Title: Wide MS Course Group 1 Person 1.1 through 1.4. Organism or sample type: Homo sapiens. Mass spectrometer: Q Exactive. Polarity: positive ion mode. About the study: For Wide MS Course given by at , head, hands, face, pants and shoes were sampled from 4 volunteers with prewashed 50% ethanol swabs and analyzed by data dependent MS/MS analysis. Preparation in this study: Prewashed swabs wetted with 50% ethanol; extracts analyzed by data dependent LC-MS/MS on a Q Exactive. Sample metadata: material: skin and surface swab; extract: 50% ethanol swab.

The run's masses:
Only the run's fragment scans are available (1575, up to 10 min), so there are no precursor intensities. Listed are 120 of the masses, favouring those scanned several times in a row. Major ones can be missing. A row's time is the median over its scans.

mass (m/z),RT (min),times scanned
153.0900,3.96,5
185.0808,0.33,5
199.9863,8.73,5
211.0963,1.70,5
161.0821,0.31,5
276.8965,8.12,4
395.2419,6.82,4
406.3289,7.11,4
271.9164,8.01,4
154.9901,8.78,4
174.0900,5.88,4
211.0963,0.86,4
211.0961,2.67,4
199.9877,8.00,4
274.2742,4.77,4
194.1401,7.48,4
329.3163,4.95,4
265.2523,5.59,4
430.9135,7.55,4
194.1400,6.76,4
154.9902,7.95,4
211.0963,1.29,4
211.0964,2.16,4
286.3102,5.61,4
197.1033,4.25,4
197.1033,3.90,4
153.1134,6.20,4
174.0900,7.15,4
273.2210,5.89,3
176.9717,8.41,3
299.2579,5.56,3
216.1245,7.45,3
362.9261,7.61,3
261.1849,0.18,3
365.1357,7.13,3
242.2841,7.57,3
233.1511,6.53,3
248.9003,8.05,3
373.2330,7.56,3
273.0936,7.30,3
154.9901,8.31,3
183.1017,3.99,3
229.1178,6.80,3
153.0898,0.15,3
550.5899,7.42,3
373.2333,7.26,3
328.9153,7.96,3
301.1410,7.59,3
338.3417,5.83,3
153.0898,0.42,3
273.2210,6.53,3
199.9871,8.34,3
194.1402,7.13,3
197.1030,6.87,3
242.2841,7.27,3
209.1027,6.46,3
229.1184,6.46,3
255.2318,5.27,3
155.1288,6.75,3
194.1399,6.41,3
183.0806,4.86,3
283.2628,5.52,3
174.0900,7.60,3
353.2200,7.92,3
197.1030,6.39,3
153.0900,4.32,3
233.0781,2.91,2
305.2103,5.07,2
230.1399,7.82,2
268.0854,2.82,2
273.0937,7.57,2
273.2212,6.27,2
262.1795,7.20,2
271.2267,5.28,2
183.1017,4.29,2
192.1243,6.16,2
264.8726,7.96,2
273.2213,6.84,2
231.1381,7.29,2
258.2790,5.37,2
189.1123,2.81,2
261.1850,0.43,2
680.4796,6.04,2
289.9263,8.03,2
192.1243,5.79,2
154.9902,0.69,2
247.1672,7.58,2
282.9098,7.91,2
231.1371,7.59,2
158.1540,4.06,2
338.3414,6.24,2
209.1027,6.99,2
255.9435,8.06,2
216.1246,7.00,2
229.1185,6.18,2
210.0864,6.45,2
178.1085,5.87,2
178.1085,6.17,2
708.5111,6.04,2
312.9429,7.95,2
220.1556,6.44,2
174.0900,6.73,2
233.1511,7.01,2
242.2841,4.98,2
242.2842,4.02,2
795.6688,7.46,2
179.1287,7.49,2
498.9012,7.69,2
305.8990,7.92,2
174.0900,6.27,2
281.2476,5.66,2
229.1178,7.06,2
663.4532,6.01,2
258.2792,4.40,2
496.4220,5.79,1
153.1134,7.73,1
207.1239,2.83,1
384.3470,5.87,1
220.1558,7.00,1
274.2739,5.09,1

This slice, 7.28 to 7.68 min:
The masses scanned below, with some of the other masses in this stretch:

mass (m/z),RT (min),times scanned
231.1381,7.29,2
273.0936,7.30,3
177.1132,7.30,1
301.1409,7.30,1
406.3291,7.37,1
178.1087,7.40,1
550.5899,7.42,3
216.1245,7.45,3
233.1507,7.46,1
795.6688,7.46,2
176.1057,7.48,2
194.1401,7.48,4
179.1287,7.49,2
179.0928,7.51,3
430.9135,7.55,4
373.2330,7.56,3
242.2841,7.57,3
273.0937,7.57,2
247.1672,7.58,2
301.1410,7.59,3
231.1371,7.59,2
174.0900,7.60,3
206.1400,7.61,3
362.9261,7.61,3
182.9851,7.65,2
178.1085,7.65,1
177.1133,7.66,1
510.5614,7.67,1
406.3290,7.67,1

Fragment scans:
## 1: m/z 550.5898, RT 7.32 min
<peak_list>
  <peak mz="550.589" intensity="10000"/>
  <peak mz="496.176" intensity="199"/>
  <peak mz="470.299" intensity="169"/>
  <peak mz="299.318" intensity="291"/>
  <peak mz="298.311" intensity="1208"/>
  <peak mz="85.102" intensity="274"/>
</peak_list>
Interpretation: Tentative formulas, best first: C37H76NO+, score 0.18.

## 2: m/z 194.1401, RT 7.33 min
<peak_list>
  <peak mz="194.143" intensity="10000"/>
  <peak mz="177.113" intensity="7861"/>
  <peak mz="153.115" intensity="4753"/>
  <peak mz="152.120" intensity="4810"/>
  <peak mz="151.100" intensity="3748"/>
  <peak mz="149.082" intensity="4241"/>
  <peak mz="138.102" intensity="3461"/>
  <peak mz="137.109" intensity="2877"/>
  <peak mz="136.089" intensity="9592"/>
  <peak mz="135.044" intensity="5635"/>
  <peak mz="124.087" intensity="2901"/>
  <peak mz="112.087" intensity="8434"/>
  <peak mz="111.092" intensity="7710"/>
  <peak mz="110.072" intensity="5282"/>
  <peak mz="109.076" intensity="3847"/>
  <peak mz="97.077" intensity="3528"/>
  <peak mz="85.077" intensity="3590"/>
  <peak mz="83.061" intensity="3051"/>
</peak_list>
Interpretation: Mass differences fit NH3 to 177.113, C2H7N to 149.082. Small ions: 112.087 C5H10N3+, 111.092 C6H11N2+, 109.076 C6H9N2+, 97.077 C5H9N2+, 85.077 C4H9N2+.

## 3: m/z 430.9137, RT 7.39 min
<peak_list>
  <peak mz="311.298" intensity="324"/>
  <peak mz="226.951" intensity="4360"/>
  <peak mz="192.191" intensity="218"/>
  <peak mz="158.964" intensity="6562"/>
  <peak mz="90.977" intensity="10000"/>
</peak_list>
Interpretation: Likely salt cluster ion.

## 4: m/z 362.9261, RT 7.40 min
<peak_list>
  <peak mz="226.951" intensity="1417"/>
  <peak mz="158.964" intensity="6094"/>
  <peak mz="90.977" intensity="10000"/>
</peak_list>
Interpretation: Likely salt cluster ion.

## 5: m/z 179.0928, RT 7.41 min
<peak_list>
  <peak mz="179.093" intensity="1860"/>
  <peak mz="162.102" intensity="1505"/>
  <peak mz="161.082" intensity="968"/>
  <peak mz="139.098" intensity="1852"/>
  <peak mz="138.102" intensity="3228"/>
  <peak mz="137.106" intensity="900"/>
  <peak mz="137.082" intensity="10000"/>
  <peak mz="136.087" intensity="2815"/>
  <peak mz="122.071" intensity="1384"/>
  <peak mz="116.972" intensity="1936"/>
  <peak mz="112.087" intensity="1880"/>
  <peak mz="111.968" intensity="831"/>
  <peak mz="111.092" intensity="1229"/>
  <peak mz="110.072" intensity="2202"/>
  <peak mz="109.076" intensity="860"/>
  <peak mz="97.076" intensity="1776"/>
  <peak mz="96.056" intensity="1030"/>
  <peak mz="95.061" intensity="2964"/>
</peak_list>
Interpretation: Mass differences fit C2H2O to 137.082, HNCO to 136.087. Assigned product ions: 137.082 C6H9N4+, 95.061 C5H7N2+. Likely formula C8H10N4O ([M+H]+, ion C8H11N4O+).

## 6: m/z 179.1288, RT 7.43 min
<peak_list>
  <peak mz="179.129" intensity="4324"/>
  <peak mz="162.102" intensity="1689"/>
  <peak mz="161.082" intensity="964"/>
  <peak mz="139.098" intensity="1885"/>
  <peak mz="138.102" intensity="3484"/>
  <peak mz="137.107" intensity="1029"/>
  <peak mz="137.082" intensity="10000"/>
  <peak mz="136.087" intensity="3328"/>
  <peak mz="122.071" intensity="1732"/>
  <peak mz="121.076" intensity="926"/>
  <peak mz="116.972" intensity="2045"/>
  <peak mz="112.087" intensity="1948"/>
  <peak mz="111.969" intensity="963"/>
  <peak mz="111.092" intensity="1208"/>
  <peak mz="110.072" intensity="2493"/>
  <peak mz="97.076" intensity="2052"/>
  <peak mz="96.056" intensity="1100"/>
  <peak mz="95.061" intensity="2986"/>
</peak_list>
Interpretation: Mass differences fit NH3 to 162.102, C3H6 to 137.082. The ion is C9H15N4+. This scan alone may not settle the call.

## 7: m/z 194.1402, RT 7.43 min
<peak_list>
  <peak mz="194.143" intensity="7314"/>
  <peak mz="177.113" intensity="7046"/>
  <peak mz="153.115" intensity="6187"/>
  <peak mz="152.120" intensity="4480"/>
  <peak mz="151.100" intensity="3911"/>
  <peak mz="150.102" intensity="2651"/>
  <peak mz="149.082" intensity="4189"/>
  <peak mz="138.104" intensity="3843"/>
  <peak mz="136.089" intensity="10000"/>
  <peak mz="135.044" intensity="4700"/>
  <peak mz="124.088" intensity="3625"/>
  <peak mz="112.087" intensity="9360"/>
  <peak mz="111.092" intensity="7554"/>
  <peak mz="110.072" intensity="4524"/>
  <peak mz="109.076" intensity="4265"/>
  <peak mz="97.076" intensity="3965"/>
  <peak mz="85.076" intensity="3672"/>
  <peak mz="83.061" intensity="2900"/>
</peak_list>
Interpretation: Mass differences fit NH3 to 177.113, C2H7N to 149.082. Small ions: 112.087 C5H10N3+, 111.092 C6H11N2+, 109.076 C6H9N2+, 97.076 C5H9N2+, 85.076 C4H9N2+.

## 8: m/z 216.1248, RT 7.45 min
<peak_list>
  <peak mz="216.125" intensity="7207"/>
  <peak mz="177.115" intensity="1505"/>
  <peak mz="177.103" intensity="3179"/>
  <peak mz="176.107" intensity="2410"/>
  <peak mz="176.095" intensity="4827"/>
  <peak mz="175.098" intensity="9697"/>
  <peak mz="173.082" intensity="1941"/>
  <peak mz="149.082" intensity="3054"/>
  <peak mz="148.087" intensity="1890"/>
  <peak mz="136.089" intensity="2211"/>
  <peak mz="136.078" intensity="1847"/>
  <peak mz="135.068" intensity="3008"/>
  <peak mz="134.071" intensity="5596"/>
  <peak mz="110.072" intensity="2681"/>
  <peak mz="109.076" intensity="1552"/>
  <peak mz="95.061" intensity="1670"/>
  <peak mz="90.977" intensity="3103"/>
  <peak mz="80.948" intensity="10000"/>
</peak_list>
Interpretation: The ion is C11H14N5+. This ion alone may not settle the call.

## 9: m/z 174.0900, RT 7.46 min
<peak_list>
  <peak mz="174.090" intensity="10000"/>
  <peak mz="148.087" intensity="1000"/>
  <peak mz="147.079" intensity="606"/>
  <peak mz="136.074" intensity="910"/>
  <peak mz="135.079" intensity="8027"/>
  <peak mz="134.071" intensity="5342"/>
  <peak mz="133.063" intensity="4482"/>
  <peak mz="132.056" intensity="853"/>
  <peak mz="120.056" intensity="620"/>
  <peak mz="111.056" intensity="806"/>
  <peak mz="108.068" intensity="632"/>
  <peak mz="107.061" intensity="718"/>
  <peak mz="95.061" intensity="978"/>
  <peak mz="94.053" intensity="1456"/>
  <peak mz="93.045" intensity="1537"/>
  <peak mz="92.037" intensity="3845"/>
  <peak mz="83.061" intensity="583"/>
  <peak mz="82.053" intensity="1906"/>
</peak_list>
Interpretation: Small ions: 134.071 C7H8N3+, 132.056 C7H6N3+, 120.056 C6H6N3+, 107.061 C6H7N2+.

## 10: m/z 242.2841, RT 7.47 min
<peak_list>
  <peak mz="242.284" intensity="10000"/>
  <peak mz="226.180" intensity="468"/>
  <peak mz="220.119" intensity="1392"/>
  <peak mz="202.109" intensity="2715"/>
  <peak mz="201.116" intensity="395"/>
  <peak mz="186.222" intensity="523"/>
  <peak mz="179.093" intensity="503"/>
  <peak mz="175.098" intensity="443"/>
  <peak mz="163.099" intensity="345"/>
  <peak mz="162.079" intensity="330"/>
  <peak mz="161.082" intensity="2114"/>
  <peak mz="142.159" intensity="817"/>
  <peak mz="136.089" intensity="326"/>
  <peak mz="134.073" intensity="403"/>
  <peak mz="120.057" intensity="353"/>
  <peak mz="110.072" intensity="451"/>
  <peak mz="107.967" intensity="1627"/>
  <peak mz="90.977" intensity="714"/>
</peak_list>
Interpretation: Mass differences fit C4H8 to 186.222. Fragment formulas: 186.222 C12H28N+, 142.159 C9H20N+. Tentative composition C16H36N+.

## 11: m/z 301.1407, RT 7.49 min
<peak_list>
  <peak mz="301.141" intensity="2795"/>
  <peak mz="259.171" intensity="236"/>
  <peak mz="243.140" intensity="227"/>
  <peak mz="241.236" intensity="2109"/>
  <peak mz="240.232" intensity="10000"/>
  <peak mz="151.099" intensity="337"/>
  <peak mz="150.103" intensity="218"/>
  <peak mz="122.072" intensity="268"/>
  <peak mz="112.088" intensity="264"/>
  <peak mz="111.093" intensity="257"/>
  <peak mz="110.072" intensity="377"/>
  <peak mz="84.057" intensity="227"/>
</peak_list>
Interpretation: The ion is C16H22NaO4+. This ion alone may not settle the call. Some main peaks are unassigned, so the spectrum may be mixed.

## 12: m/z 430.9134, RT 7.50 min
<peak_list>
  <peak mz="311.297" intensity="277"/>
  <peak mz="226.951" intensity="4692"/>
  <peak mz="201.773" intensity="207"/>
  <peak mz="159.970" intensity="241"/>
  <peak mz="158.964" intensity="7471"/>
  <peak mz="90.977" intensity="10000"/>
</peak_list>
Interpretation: Likely salt cluster ion.

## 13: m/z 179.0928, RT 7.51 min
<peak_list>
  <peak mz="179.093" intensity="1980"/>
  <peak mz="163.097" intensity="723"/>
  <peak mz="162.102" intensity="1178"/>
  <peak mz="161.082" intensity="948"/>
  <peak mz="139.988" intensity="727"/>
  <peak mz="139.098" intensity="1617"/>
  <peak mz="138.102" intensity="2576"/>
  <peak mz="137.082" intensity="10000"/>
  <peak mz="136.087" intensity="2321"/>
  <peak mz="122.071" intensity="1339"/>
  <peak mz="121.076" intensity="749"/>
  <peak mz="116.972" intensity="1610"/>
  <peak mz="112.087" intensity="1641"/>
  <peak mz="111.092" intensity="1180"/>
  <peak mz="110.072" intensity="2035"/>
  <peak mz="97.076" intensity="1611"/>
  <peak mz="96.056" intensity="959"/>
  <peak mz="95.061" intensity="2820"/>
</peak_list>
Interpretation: Mass differences fit C2H2O to 137.082, HNCO to 136.087. Fragment formulas: 137.082 C6H9N4+, 95.061 C5H7N2+. Likely formula C8H10N4O ([M+H]+, ion C8H11N4O+).

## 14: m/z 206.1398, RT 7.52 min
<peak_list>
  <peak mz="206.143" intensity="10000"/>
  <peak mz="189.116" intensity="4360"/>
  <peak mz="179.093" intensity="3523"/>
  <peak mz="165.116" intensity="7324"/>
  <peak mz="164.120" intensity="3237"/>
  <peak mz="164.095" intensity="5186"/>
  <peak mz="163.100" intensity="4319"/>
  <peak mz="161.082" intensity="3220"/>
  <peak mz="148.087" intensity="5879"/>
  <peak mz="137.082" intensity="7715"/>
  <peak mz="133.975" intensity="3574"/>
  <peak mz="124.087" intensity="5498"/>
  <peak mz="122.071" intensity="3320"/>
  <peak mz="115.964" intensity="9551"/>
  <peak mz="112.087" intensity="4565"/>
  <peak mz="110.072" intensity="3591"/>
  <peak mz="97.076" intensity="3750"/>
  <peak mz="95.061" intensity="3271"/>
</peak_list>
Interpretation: Mass differences fit C2H7N to 161.082. Small ions: 148.087 C8H10N3+, 124.087 C6H10N3+, 112.087 C5H10N3+, 110.072 C5H8N3+, 97.076 C5H9N2+.

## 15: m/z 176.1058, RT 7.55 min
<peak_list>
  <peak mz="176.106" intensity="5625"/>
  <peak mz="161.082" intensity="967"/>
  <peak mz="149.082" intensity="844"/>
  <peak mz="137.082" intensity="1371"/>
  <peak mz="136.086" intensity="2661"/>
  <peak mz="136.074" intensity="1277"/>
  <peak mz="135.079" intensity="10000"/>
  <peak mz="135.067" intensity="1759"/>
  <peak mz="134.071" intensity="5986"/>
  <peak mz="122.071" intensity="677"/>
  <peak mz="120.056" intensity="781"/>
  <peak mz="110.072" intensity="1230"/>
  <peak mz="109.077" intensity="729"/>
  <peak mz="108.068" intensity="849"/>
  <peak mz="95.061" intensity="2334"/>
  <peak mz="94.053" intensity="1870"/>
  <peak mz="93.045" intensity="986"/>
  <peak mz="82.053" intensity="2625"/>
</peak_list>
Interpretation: Small ions: 136.086 C7H10N3+, 135.067 C6H7N4+, 134.071 C7H8N3+, 120.056 C6H6N3+, 110.072 C5H8N3+.

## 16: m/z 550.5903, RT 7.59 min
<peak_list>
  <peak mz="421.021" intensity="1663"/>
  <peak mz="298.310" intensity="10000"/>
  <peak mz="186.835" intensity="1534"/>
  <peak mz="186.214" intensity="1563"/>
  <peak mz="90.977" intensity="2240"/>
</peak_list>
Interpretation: Tentative formulas, best first: C37H76NO+, score 0.34.

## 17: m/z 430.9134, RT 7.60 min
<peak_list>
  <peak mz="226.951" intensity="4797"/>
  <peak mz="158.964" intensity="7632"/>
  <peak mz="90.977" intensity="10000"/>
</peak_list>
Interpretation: Likely salt cluster ion.

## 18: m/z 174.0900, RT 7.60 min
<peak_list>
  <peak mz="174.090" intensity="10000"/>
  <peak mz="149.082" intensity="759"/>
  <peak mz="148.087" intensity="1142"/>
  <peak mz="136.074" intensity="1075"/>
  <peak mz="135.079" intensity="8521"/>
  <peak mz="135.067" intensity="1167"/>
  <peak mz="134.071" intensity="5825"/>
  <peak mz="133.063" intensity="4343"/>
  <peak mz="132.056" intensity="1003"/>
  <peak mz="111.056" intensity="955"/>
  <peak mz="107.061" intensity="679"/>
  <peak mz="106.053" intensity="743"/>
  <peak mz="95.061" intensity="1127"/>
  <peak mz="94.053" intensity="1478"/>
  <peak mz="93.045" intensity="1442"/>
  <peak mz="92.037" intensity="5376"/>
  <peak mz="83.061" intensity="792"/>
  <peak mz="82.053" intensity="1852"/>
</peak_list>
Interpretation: Small ions: 134.071 C7H8N3+, 132.056 C7H6N3+, 107.061 C6H7N2+.

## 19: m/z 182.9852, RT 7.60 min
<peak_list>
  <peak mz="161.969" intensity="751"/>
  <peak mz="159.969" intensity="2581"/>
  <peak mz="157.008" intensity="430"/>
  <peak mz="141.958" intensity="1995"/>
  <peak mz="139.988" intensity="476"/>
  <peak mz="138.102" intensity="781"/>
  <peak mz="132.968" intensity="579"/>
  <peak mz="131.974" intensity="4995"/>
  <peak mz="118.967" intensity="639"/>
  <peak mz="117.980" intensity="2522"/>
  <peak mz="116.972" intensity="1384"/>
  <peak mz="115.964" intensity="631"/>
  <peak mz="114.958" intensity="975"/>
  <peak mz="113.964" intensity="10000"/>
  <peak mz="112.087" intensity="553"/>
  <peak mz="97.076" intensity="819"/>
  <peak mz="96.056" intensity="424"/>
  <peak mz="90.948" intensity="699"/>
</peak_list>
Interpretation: Likely inorganic or metal-containing ion.

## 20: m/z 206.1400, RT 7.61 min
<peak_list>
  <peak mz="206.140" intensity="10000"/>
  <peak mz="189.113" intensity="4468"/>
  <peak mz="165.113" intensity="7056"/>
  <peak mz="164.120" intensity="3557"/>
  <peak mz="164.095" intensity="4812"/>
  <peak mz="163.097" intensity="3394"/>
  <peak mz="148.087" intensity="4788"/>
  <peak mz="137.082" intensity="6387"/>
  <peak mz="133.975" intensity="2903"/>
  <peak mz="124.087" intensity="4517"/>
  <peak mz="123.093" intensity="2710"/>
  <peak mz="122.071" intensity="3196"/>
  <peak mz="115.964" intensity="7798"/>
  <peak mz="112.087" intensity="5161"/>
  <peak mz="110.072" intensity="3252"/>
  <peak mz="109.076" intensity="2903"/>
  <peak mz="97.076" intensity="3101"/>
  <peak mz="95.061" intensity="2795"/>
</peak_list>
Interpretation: Mass differences fit NH3 to 189.113. Fragments: 165.113 C8H13N4+, 137.082 C6H9N4+, 112.087 C5H10N3+. Tentative composition C10H16N5+.

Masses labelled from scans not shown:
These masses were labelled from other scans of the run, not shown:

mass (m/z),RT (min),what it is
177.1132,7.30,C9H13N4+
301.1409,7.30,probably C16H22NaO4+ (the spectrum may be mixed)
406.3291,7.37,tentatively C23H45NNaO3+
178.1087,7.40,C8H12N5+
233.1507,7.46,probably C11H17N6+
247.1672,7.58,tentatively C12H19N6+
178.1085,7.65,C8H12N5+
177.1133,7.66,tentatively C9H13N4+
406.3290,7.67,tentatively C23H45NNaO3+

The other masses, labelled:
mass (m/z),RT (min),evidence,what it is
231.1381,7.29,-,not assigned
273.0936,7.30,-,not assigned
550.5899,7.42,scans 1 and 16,not assigned
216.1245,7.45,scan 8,probably C11H14N5+
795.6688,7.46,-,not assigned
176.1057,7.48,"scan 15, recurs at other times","not assigned (perhaps background, or a peak's tail)"
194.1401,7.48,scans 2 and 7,not assigned
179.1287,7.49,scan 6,probably C9H15N4+
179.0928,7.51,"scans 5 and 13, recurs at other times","probably C8H10N4O [M+H]+ (perhaps background, or a peak's tail)"
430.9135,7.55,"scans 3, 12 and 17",probably a salt cluster ion
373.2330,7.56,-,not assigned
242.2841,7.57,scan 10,tentatively C16H36N+
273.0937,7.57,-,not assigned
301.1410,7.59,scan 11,probably C16H22NaO4+ (the spectrum may be mixed)
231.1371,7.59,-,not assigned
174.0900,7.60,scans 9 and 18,not assigned
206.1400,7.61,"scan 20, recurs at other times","tentatively C10H16N5+ (perhaps background, or a peak's tail)"
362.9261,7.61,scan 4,probably a salt cluster ion
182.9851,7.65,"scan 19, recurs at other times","probably an inorganic or metal-containing ion (perhaps background, or a peak's tail)"
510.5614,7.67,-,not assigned